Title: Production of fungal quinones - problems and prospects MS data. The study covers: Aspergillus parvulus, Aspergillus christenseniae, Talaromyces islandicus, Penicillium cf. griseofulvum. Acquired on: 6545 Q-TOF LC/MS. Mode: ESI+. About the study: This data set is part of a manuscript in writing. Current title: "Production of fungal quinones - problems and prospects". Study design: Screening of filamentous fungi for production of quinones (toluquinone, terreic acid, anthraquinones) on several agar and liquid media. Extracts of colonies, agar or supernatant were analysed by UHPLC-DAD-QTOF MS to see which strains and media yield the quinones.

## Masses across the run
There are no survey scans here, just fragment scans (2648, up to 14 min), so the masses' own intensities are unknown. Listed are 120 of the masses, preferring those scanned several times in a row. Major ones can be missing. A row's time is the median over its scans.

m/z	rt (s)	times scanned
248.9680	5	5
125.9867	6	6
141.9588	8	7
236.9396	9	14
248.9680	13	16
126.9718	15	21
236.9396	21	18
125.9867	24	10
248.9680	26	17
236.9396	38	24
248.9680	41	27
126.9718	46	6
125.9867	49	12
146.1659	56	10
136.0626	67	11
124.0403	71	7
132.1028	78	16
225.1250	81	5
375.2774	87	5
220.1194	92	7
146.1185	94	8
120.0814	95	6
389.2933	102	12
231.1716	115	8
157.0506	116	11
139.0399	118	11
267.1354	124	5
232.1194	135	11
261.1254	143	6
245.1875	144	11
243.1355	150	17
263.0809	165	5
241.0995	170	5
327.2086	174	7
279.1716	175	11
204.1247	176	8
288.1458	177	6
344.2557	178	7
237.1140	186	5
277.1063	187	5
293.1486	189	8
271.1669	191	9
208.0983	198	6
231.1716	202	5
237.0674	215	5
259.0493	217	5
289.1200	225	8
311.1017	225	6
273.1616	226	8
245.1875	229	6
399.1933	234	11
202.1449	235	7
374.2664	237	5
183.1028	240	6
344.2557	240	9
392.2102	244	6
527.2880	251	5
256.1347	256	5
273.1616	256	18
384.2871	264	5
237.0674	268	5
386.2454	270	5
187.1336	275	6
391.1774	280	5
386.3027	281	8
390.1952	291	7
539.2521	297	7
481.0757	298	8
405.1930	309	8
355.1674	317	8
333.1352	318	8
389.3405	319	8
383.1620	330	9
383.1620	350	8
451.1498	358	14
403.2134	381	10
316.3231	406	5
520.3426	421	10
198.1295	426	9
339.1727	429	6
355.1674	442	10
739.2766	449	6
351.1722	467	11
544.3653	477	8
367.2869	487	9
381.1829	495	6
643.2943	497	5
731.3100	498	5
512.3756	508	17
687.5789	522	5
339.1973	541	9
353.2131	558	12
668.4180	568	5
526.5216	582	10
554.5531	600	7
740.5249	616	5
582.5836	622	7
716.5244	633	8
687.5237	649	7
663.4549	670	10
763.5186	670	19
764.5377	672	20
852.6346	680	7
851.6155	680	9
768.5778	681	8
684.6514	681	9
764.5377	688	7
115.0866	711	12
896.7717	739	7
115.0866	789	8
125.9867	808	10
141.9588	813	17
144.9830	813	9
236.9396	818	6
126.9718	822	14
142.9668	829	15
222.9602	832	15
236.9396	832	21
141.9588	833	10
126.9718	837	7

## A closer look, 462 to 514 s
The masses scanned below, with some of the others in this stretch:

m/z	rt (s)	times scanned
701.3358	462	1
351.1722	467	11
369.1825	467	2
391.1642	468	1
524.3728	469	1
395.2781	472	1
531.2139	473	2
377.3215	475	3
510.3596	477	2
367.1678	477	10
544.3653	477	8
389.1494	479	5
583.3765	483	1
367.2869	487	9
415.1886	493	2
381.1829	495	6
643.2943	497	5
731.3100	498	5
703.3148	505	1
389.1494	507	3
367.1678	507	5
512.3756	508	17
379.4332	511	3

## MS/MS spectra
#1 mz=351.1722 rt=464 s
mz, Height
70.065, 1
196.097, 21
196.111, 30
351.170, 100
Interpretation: Likely formula C21H22N2O3 ([M+H]+, ion C21H23N2O3+).
Peak assignments: 70.065 C4H8N+; 196.097 C10H14NO3+ loss of C11H9N; 196.111 C14H14N+ loss of C7H9NO3; 351.170 C21H23N2O3+ precursor

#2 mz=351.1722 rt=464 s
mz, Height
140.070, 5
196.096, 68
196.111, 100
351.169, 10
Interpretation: Likely formula C21H22N2O3 ([M+H]+, ion C21H23N2O3+).
Peak assignments: 140.070 C7H10NO2+; 196.096 C10H14NO3+ loss of C11H9N; 196.111 C14H14N+ loss of C7H9NO3; 351.169 C21H23N2O3+ precursor

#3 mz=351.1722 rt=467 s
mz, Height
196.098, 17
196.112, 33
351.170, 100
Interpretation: Likely formula C21H22N2O3 ([M+H]+, ion C21H23N2O3+).
Peak assignments: 196.098 C10H14NO3+ loss of C11H9N; 196.112 C14H14N+ loss of C7H9NO3; 351.170 C21H23N2O3+ precursor

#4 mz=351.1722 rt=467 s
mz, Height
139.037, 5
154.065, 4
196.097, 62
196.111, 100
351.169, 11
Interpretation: Likely formula C21H22N2O3 ([M+H]+, ion C21H23N2O3+).
Peak assignments: 154.065 C11H8N+ loss of C10H15NO3; 196.097 C10H14NO3+ loss of C11H9N; 196.111 C14H14N+ loss of C7H9NO3; 351.169 C21H23N2O3+ precursor

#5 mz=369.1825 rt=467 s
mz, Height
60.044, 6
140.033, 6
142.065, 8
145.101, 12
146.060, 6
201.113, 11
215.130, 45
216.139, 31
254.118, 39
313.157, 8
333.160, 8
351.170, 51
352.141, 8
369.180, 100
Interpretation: Likely formula C21H24N2O4 ([M+H]+, ion C21H25N2O4+).
Peak assignments: 60.044 C2H6NO+; 142.065 C10H8N+; 145.101 C11H13+; 146.060 C9H8NO+; 201.113 C10H17O4+ loss of C11H8N2; 215.130 C14H17NO+•; 216.139 C14H18NO+ loss of C7H7NO3; 254.118 C16H16NO2+ loss of C5H9NO2; 333.160 C21H21N2O2+ loss of 2 H2O; 351.170 C21H23N2O3+ loss of H2O; 369.180 C21H25N2O4+ precursor

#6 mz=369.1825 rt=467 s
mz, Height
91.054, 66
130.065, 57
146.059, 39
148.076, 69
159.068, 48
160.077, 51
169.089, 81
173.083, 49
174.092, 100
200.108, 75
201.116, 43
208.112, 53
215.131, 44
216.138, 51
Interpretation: Likely formula C21H24N2O4 ([M+H]+, ion C21H25N2O4+).
Peak assignments: 91.054 C7H7+; 130.065 C9H8N+; 146.059 C9H8NO+; 148.076 C9H10NO+; 159.068 C10H9NO+•; 169.089 C12H11N+•; 173.083 C11H11NO+•; 174.092 C11H12NO+ loss of C10H13NO3; 208.112 C15H14N+ loss of C6H11NO4; 215.131 C14H17NO+•; 216.138 C14H18NO+ loss of C7H7NO3

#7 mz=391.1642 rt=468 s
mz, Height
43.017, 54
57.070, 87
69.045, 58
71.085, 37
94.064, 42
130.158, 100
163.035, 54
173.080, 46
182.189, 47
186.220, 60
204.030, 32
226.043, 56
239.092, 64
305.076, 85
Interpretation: Comes out with scan 5, and together they fit one molecule, C21H24N2O4, as [M+H]+ there and [M+Na]+ here. The ion is then C21H24N2NaO4+.
Peak assignments: 43.017 C2H3O+; 57.070 C4H9+; 69.045 C3H5N2+; 71.085 C5H11+; 94.064 C6H8N+; 173.080 C8H13O4+; 204.030 C10H6NO4+ loss of C11H18NNa; 305.076 C17H14NaO4+ loss of C4H10N2

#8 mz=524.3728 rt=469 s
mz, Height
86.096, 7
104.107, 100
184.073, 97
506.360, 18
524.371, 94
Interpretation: [M+H]+ of LPC 18:0, C26H54NO7P (rule-based lipid annotation).
Peak assignments: 86.096 C5H12N+; 104.107 C5H14NO+; 184.073 C5H15NO4P+; 506.360 C26H53NO6P+ loss of H2O; 524.371 C26H55NO7P+ precursor

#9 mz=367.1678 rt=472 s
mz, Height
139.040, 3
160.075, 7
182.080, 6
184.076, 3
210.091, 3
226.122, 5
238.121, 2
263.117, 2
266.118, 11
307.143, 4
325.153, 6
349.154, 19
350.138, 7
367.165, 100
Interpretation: Likely formula C21H22N2O4 ([M+H]+, ion C21H23N2O4+). Class: Isoindoles and derivatives.
Peak assignments: 160.075 C10H10NO+; 182.080 C9H12NO3+ loss of C12H11NO; 184.076 C12H10NO+ loss of C9H13NO3; 210.091 C14H12NO+ loss of C7H11NO3; 226.122 C15H16NO+ loss of C6H7NO3; 238.121 C16H16NO+ loss of C5H7NO3; 263.117 C17H15N2O+ loss of C4H8O3; 266.118 C17H16NO2+ loss of C4H7NO2; 307.143 C19H19N2O2+ loss of C2H4O2; 325.153 C19H21N2O3+ loss of C2H2O; 349.154 C21H21N2O3+ loss of H2O; 350.138 C21H20NO4+ loss of NH3; 367.165 C21H23N2O4+ precursor
Chance of each structure for C21H22N2O4 [M+H]+: Speradine a, CC(=O)C1=C(O)C2C3C4C(=O)N(C)c5cccc(c54)CC3C(C)(C)N2C1=O, p=0.39; not listed, p=0.61

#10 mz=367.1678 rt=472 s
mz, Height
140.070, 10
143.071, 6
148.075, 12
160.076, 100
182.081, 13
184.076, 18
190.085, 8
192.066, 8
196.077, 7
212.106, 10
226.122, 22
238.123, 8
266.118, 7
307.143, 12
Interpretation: Likely formula C21H22N2O4 ([M+H]+, ion C21H23N2O4+).
Peak assignments: 140.070 C7H10NO2+; 148.075 C9H10NO+; 160.076 C10H10NO+; 182.081 C9H12NO3+ loss of C12H11NO; 184.076 C12H10NO+ loss of C9H13NO3; 190.085 C11H12NO2+ loss of C10H11NO2; 192.066 C10H10NO3+ loss of C11H13NO; 196.077 C13H10NO+ loss of C8H13NO3; 212.106 C14H14NO+ loss of C7H9NO3; 226.122 C15H16NO+ loss of C6H7NO3; 238.123 C16H16NO+ loss of C5H7NO3; 266.118 C17H16NO2+ loss of C4H7NO2; 307.143 C19H19N2O2+ loss of C2H4O2
Chance of each structure for C21H22N2O4 [M+H]+: Speradine a, CC(=O)C1=C(O)C2C3C4C(=O)N(C)c5cccc(c54)CC3C(C)(C)N2C1=O, p=0.42; not listed, p=0.58

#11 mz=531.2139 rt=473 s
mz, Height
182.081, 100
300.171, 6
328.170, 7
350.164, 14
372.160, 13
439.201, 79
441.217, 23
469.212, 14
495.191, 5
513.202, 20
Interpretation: Candidate ion formulas, none certain: C22H35N4O9S+ 0.16; C30H31N2O7+ 0.15.

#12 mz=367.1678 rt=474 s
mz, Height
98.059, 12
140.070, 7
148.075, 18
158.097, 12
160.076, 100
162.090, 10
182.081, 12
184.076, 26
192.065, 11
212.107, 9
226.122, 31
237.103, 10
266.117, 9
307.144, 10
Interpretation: Likely formula C21H22N2O4 ([M+H]+, ion C21H23N2O4+).
Peak assignments: 98.059 C5H8NO+; 140.070 C7H10NO2+; 148.075 C9H10NO+; 158.097 C11H12N+; 160.076 C10H10NO+; 162.090 C10H12NO+; 182.081 C9H12NO3+ loss of C12H11NO; 184.076 C12H10NO+ loss of C9H13NO3; 192.065 C10H10NO3+ loss of C11H13NO; 212.107 C14H14NO+ loss of C7H9NO3; 226.122 C15H16NO+ loss of C6H7NO3; 237.103 C15H13N2O+ loss of C6H10O3; 266.117 C17H16NO2+ loss of C4H7NO2; 307.144 C19H19N2O2+ loss of C2H4O2
Chance of each structure for C21H22N2O4 [M+H]+: Speradine a, CC(=O)C1=C(O)C2C3C4C(=O)N(C)c5cccc(c54)CC3C(C)(C)N2C1=O, p=0.42; not listed, p=0.58

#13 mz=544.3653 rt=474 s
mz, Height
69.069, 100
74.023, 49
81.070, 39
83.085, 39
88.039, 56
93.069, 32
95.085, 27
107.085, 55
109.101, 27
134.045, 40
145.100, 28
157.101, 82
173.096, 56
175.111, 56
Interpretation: The ion is C32H50NO6+.
Peak assignments: 69.069 C5H9+; 74.023 C2H4NO2+; 81.070 C6H9+; 83.085 C6H11+; 88.039 C3H6NO2+; 93.069 C7H9+; 95.085 C7H11+; 107.085 C8H11+; 109.101 C8H13+; 134.045 C4H8NO4+; 145.100 C11H13+; 157.101 C12H13+; 173.096 C12H13O+; 175.111 C12H15O+

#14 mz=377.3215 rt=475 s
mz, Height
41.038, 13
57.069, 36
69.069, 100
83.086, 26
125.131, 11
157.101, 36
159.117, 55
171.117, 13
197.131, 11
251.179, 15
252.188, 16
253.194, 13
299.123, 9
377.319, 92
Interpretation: The ion is C28H41+. Class: Steroids and steroid derivatives.
Peak assignments: 41.038 C3H5+; 57.069 C4H9+; 69.069 C5H9+; 83.086 C6H11+; 125.131 C9H17+; 157.101 C12H13+; 159.117 C12H15+; 171.117 C13H15+; 197.131 C15H17+ loss of C13H24; 251.179 C19H23+ loss of C9H18; 252.188 C19H24+•; 253.194 C19H25+ loss of C9H16; 377.319 C28H41+ precursor

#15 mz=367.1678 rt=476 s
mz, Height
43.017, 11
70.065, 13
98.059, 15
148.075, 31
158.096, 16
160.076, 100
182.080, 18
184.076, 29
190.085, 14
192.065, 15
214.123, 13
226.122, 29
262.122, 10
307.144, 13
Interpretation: Likely formula C21H22N2O4 ([M+H]+, ion C21H23N2O4+).
Peak assignments: 43.017 C2H3O+; 70.065 C4H8N+; 98.059 C5H8NO+; 148.075 C9H10NO+; 158.096 C11H12N+; 160.076 C10H10NO+; 182.080 C9H12NO3+ loss of C12H11NO; 184.076 C12H10NO+ loss of C9H13NO3; 190.085 C11H12NO2+ loss of C10H11NO2; 192.065 C10H10NO3+ loss of C11H13NO; 214.123 C14H16NO+ loss of C7H7NO3; 226.122 C15H16NO+ loss of C6H7NO3; 262.122 C18H16NO+ loss of C3H7NO3; 307.144 C19H19N2O2+ loss of C2H4O2
Chance of each structure for C21H22N2O4 [M+H]+: Speradine a, CC(=O)C1=C(O)C2C3C4C(=O)N(C)c5cccc(c54)CC3C(C)(C)N2C1=O, p=0.42; not listed, p=0.58

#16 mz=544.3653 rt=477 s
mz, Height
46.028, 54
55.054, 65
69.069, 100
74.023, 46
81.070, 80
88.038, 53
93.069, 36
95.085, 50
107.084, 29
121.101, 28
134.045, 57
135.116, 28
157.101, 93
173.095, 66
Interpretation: The ion is C32H50NO6+.
Peak assignments: 46.028 CH4NO+; 55.054 C4H7+; 69.069 C5H9+; 74.023 C2H4NO2+; 81.070 C6H9+; 93.069 C7H9+; 95.085 C7H11+; 107.084 C8H11+; 121.101 C9H13+; 134.045 C4H8NO4+; 135.116 C10H15+; 157.101 C12H13+; 173.095 C12H13O+

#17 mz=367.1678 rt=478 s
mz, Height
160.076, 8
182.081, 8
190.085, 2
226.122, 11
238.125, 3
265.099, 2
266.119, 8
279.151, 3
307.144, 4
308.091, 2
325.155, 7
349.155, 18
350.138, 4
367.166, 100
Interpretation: Likely formula C21H22N2O4 ([M+H]+, ion C21H23N2O4+). Class: Isoindoles and derivatives.
Peak assignments: 160.076 C10H10NO+; 182.081 C9H12NO3+ loss of C12H11NO; 190.085 C11H12NO2+ loss of C10H11NO2; 226.122 C15H16NO+ loss of C6H7NO3; 266.119 C17H16NO2+ loss of C4H7NO2; 307.144 C19H19N2O2+ loss of C2H4O2; 308.091 C18H14NO4+ loss of C3H9N; 325.155 C19H21N2O3+ loss of C2H2O; 349.155 C21H21N2O3+ loss of H2O; 350.138 C21H20NO4+ loss of NH3; 367.166 C21H23N2O4+ precursor
Chance of each structure for C21H22N2O4 [M+H]+: Speradine a, CC(=O)C1=C(O)C2C3C4C(=O)N(C)c5cccc(c54)CC3C(C)(C)N2C1=O, p=0.40; not listed, p=0.60

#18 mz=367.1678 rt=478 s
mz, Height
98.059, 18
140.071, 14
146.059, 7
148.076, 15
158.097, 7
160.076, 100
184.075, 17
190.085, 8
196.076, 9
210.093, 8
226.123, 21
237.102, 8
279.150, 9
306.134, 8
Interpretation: Likely formula C21H22N2O4 ([M+H]+, ion C21H23N2O4+).
Peak assignments: 98.059 C5H8NO+; 140.071 C7H10NO2+; 146.059 C9H8NO+; 148.076 C9H10NO+; 158.097 C11H12N+; 160.076 C10H10NO+; 190.085 C11H12NO2+ loss of C10H11NO2; 196.076 C13H10NO+ loss of C8H13NO3; 226.123 C15H16NO+ loss of C6H7NO3; 237.102 C15H13N2O+ loss of C6H10O3; 279.150 C18H19N2O+ loss of C3H4O3
Chance of each structure for C21H22N2O4 [M+H]+: Speradine a, CC(=O)C1=C(O)C2C3C4C(=O)N(C)c5cccc(c54)CC3C(C)(C)N2C1=O, p=0.42; not listed, p=0.58

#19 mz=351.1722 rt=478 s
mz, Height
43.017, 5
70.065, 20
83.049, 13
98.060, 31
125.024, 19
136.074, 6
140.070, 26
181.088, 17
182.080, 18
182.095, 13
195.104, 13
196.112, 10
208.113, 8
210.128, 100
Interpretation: Likely formula C21H22N2O3 ([M+H]+, ion C21H23N2O3+).
Peak assignments: 43.017 C2H3O+; 70.065 C4H8N+; 83.049 C5H7O+; 98.060 C5H8NO+; 125.024 C6H5O3+; 140.070 C7H10NO2+; 181.088 C13H11N+•; 182.080 C9H12NO3+ loss of C12H11N; 182.095 C13H12N+ loss of C8H11NO3; 195.104 C14H13N+•; 196.112 C14H14N+ loss of C7H9NO3; 208.113 C15H14N+ loss of C6H9NO3; 210.128 C15H16N+ loss of C6H7NO3

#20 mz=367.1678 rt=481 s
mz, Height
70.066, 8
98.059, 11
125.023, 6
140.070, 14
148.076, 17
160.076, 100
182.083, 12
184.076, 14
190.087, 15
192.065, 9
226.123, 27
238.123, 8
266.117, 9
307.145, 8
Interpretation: Likely formula C21H22N2O4 ([M+H]+, ion C21H23N2O4+).
Peak assignments: 70.066 C4H8N+; 98.059 C5H8NO+; 125.023 C6H5O3+; 140.070 C7H10NO2+; 148.076 C9H10NO+; 160.076 C10H10NO+; 182.083 C12H10N2+•; 184.076 C12H10NO+ loss of C9H13NO3; 190.087 C11H12NO2+ loss of C10H11NO2; 192.065 C10H10NO3+ loss of C11H13NO; 226.123 C15H16NO+ loss of C6H7NO3; 238.123 C16H16NO+ loss of C5H7NO3; 266.117 C17H16NO2+ loss of C4H7NO2; 307.145 C19H19N2O2+ loss of C2H4O2
Chance of each structure for C21H22N2O4 [M+H]+: Speradine a, CC(=O)C1=C(O)C2C3C4C(=O)N(C)c5cccc(c54)CC3C(C)(C)N2C1=O, p=0.42; not listed, p=0.58

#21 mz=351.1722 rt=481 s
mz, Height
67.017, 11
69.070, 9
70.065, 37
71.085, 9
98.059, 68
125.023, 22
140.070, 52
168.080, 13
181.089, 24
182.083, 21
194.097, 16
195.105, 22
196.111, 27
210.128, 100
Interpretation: Likely formula C21H22N2O3 ([M+H]+, ion C21H23N2O3+).
Peak assignments: 67.017 C4H3O+; 69.070 C5H9+; 70.065 C4H8N+; 71.085 C5H11+; 98.059 C5H8NO+; 125.023 C6H5O3+; 140.070 C7H10NO2+; 168.080 C12H10N+ loss of C9H13NO3; 181.089 C13H11N+•; 182.083 C12H10N2+•; 194.097 C14H12N+ loss of C7H11NO3; 196.111 C14H14N+ loss of C7H9NO3; 210.128 C15H16N+ loss of C6H7NO3

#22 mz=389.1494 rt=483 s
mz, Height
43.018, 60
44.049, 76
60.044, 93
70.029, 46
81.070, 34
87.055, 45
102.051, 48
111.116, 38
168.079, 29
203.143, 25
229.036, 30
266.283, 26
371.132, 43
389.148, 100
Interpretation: Likely formula C21H22N2O4 ([M+Na]+, ion C21H22N2NaO4+). Class: Isoindoles and derivatives. Another ion of the same compound would help confirm this.
Peak assignments: 43.018 C2H3O+; 44.049 C2H6N+; 60.044 C2H6NO+; 70.029 C3H4NO+; 81.070 C6H9+; 87.055 C3H7N2O+; 111.116 C8H15+; 168.079 C12H10N+; 203.143 C14H19O+ loss of C7H3N2NaO3; 389.148 C21H22N2NaO4+ precursor

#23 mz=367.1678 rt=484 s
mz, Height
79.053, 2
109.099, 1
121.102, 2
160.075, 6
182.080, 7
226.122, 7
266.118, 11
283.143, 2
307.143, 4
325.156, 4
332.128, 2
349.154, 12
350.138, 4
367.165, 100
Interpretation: Likely formula C21H22N2O4 ([M+H]+, ion C21H23N2O4+). Class: Isoindoles and derivatives.
Peak assignments: 79.053 C6H7+; 121.102 C9H13+; 160.075 C10H10NO+; 182.080 C9H12NO3+ loss of C12H11NO; 226.122 C15H16NO+ loss of C6H7NO3; 266.118 C17H16NO2+ loss of C4H7NO2; 283.143 C17H19N2O2+ loss of C4H4O2; 307.143 C19H19N2O2+ loss of C2H4O2; 325.156 C19H21N2O3+ loss of C2H2O; 332.128 C21H18NO3+ loss of H2O + NH3; 349.154 C21H21N2O3+ loss of H2O; 350.138 C21H20NO4+ loss of NH3; 367.165 C21H23N2O4+ precursor
Chance of each structure for C21H22N2O4 [M+H]+: Speradine a, CC(=O)C1=C(O)C2C3C4C(=O)N(C)c5cccc(c54)CC3C(C)(C)N2C1=O, p=0.39; not listed, p=0.61

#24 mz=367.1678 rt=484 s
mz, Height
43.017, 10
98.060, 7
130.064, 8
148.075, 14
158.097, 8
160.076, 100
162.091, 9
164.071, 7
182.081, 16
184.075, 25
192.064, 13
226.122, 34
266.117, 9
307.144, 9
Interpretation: Likely formula C21H22N2O4 ([M+H]+, ion C21H23N2O4+).
Peak assignments: 43.017 C2H3O+; 98.060 C5H8NO+; 148.075 C9H10NO+; 158.097 C11H12N+; 160.076 C10H10NO+; 162.091 C10H12NO+; 164.071 C9H10NO2+; 182.081 C9H12NO3+ loss of C12H11NO; 184.075 C12H10NO+ loss of C9H13NO3; 192.064 C10H10NO3+ loss of C11H13NO; 226.122 C15H16NO+ loss of C6H7NO3; 266.117 C17H16NO2+ loss of C4H7NO2; 307.144 C19H19N2O2+ loss of C2H4O2
Chance of each structure for C21H22N2O4 [M+H]+: Speradine a, CC(=O)C1=C(O)C2C3C4C(=O)N(C)c5cccc(c54)CC3C(C)(C)N2C1=O, p=0.42; not listed, p=0.58

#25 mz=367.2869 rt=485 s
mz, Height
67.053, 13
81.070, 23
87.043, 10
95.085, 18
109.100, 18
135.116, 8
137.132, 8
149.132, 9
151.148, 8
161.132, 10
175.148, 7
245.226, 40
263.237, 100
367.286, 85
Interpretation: The ion is C22H39O4+. Class: Fatty Acyls.
Peak assignments: 67.053 C5H7+; 81.070 C6H9+; 87.043 C4H7O2+; 95.085 C7H11+; 109.100 C8H13+; 135.116 C10H15+; 137.132 C10H17+; 149.132 C11H17+; 151.148 C11H19+; 161.132 C12H17+; 175.148 C13H19+ loss of C9H20O4; 245.226 C18H29+ loss of C4H10O4; 263.237 C18H31O+ loss of C4H8O3; 367.286 C22H39O4+ precursor

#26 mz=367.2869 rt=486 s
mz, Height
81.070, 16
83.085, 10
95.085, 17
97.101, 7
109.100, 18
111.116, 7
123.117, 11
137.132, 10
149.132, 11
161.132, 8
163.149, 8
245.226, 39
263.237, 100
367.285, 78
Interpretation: The ion is C22H39O4+. Class: Fatty Acyls.
Peak assignments: 81.070 C6H9+; 83.085 C6H11+; 95.085 C7H11+; 97.101 C7H13+; 109.100 C8H13+; 111.116 C8H15+; 123.117 C9H15+; 137.132 C10H17+; 149.132 C11H17+; 161.132 C12H17+; 245.226 C18H29+ loss of C4H10O4; 263.237 C18H31O+ loss of C4H8O3; 367.285 C22H39O4+ precursor

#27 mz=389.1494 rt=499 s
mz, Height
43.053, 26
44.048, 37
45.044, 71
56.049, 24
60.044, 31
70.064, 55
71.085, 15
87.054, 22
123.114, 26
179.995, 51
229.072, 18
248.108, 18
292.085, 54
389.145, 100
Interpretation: Likely formula C21H22N2O4 ([M+Na]+, ion C21H22N2NaO4+). Class: Isoindoles and derivatives. Another ion of the same compound would help confirm this.
Peak assignments: 43.053 C3H7+; 56.049 C3H6N+; 60.044 C2H6NO+; 70.064 C4H8N+; 71.085 C5H11+; 87.054 C3H7N2O+; 229.072 C14H10N2Na+ loss of C7H12O4; 389.145 C21H22N2NaO4+ precursor

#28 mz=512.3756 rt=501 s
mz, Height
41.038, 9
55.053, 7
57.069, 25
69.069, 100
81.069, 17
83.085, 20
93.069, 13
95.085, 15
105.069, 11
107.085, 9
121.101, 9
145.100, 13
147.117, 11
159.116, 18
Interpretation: The ion is C32H50NO4+. Class: Steroids and steroid derivatives.
Peak assignments: 41.038 C3H5+; 55.053 C4H7+; 57.069 C4H9+; 69.069 C5H9+; 81.069 C6H9+; 83.085 C6H11+; 93.069 C7H9+; 95.085 C7H11+; 105.069 C8H9+; 107.085 C8H11+; 121.101 C9H13+; 145.100 C11H13+; 147.117 C11H15+; 159.116 C12H15+

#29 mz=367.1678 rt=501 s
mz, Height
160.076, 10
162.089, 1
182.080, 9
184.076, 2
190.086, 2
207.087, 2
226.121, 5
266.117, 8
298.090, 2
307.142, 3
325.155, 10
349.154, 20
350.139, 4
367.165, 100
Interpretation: Likely formula C21H22N2O4 ([M+H]+, ion C21H23N2O4+). Class: Isoindoles and derivatives.
Peak assignments: 160.076 C10H10NO+; 182.080 C9H12NO3+ loss of C12H11NO; 184.076 C12H10NO+ loss of C9H13NO3; 190.086 C11H12NO2+ loss of C10H11NO2; 226.121 C15H16NO+ loss of C6H7NO3; 266.117 C17H16NO2+ loss of C4H7NO2; 307.142 C19H19N2O2+ loss of C2H4O2; 325.155 C19H21N2O3+ loss of C2H2O; 349.154 C21H21N2O3+ loss of H2O; 350.139 C21H20NO4+ loss of NH3; 367.165 C21H23N2O4+ precursor
Chance of each structure for C21H22N2O4 [M+H]+: Speradine a, CC(=O)C1=C(O)C2C3C4C(=O)N(C)c5cccc(c54)CC3C(C)(C)N2C1=O, p=0.40; not listed, p=0.60

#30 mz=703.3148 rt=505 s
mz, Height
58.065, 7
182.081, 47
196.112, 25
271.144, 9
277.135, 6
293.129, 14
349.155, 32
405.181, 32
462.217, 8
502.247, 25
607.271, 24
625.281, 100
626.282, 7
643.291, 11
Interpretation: Neutral losses: C2H4O2 to 643.291. By mass alone: 58.065 C3H8N+.

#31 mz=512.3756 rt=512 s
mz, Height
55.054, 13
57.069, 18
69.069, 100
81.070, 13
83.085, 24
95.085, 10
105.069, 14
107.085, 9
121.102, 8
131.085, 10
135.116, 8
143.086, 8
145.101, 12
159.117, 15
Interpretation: The ion is C32H50NO4+. Class: Steroids and steroid derivatives.
Peak assignments: 55.054 C4H7+; 57.069 C4H9+; 69.069 C5H9+; 81.070 C6H9+; 83.085 C6H11+; 95.085 C7H11+; 105.069 C8H9+; 107.085 C8H11+; 121.102 C9H13+; 131.085 C10H11+; 135.116 C10H15+; 143.086 C11H11+; 145.101 C11H13+; 159.117 C12H15+

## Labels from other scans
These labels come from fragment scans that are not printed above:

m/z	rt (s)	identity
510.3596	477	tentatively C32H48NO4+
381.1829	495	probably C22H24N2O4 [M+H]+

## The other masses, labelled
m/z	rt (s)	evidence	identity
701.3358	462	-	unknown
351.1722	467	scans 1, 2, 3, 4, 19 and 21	probably C21H22N2O3 [M+H]+
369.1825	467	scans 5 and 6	probably C21H24N2O4 [M+H]+
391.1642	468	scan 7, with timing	probably [M+Na]+ of the molecule that gives 369.1825 (C21H24N2O4)
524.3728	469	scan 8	LPC 18:0, C26H54NO7P [M+H]+
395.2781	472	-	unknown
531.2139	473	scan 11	unknown
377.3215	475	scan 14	C28H41+
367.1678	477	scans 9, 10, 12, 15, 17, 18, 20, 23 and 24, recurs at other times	probably C21H22N2O4 [M+H]+ (perhaps background, or a peak's tail)
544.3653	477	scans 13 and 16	C32H50NO6+
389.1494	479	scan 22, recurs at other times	probably C21H22N2O4 [M+Na]+ (perhaps background, or a peak's tail)
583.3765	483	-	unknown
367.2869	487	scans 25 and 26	C22H39O4+
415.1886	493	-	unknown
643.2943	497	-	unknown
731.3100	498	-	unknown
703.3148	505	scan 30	unknown
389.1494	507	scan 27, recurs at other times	probably C21H22N2O4 [M+Na]+ (perhaps background, or a peak's tail)
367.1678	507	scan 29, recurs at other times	probably C21H22N2O4 [M+H]+ (perhaps background, or a peak's tail)
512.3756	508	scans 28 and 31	C32H50NO4+
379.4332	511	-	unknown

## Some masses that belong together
- At 467 s, 2 masses probably come from one molecule, C21H24N2O4: 369.1825 [M+H]+ and 391.1642 [M+Na]+.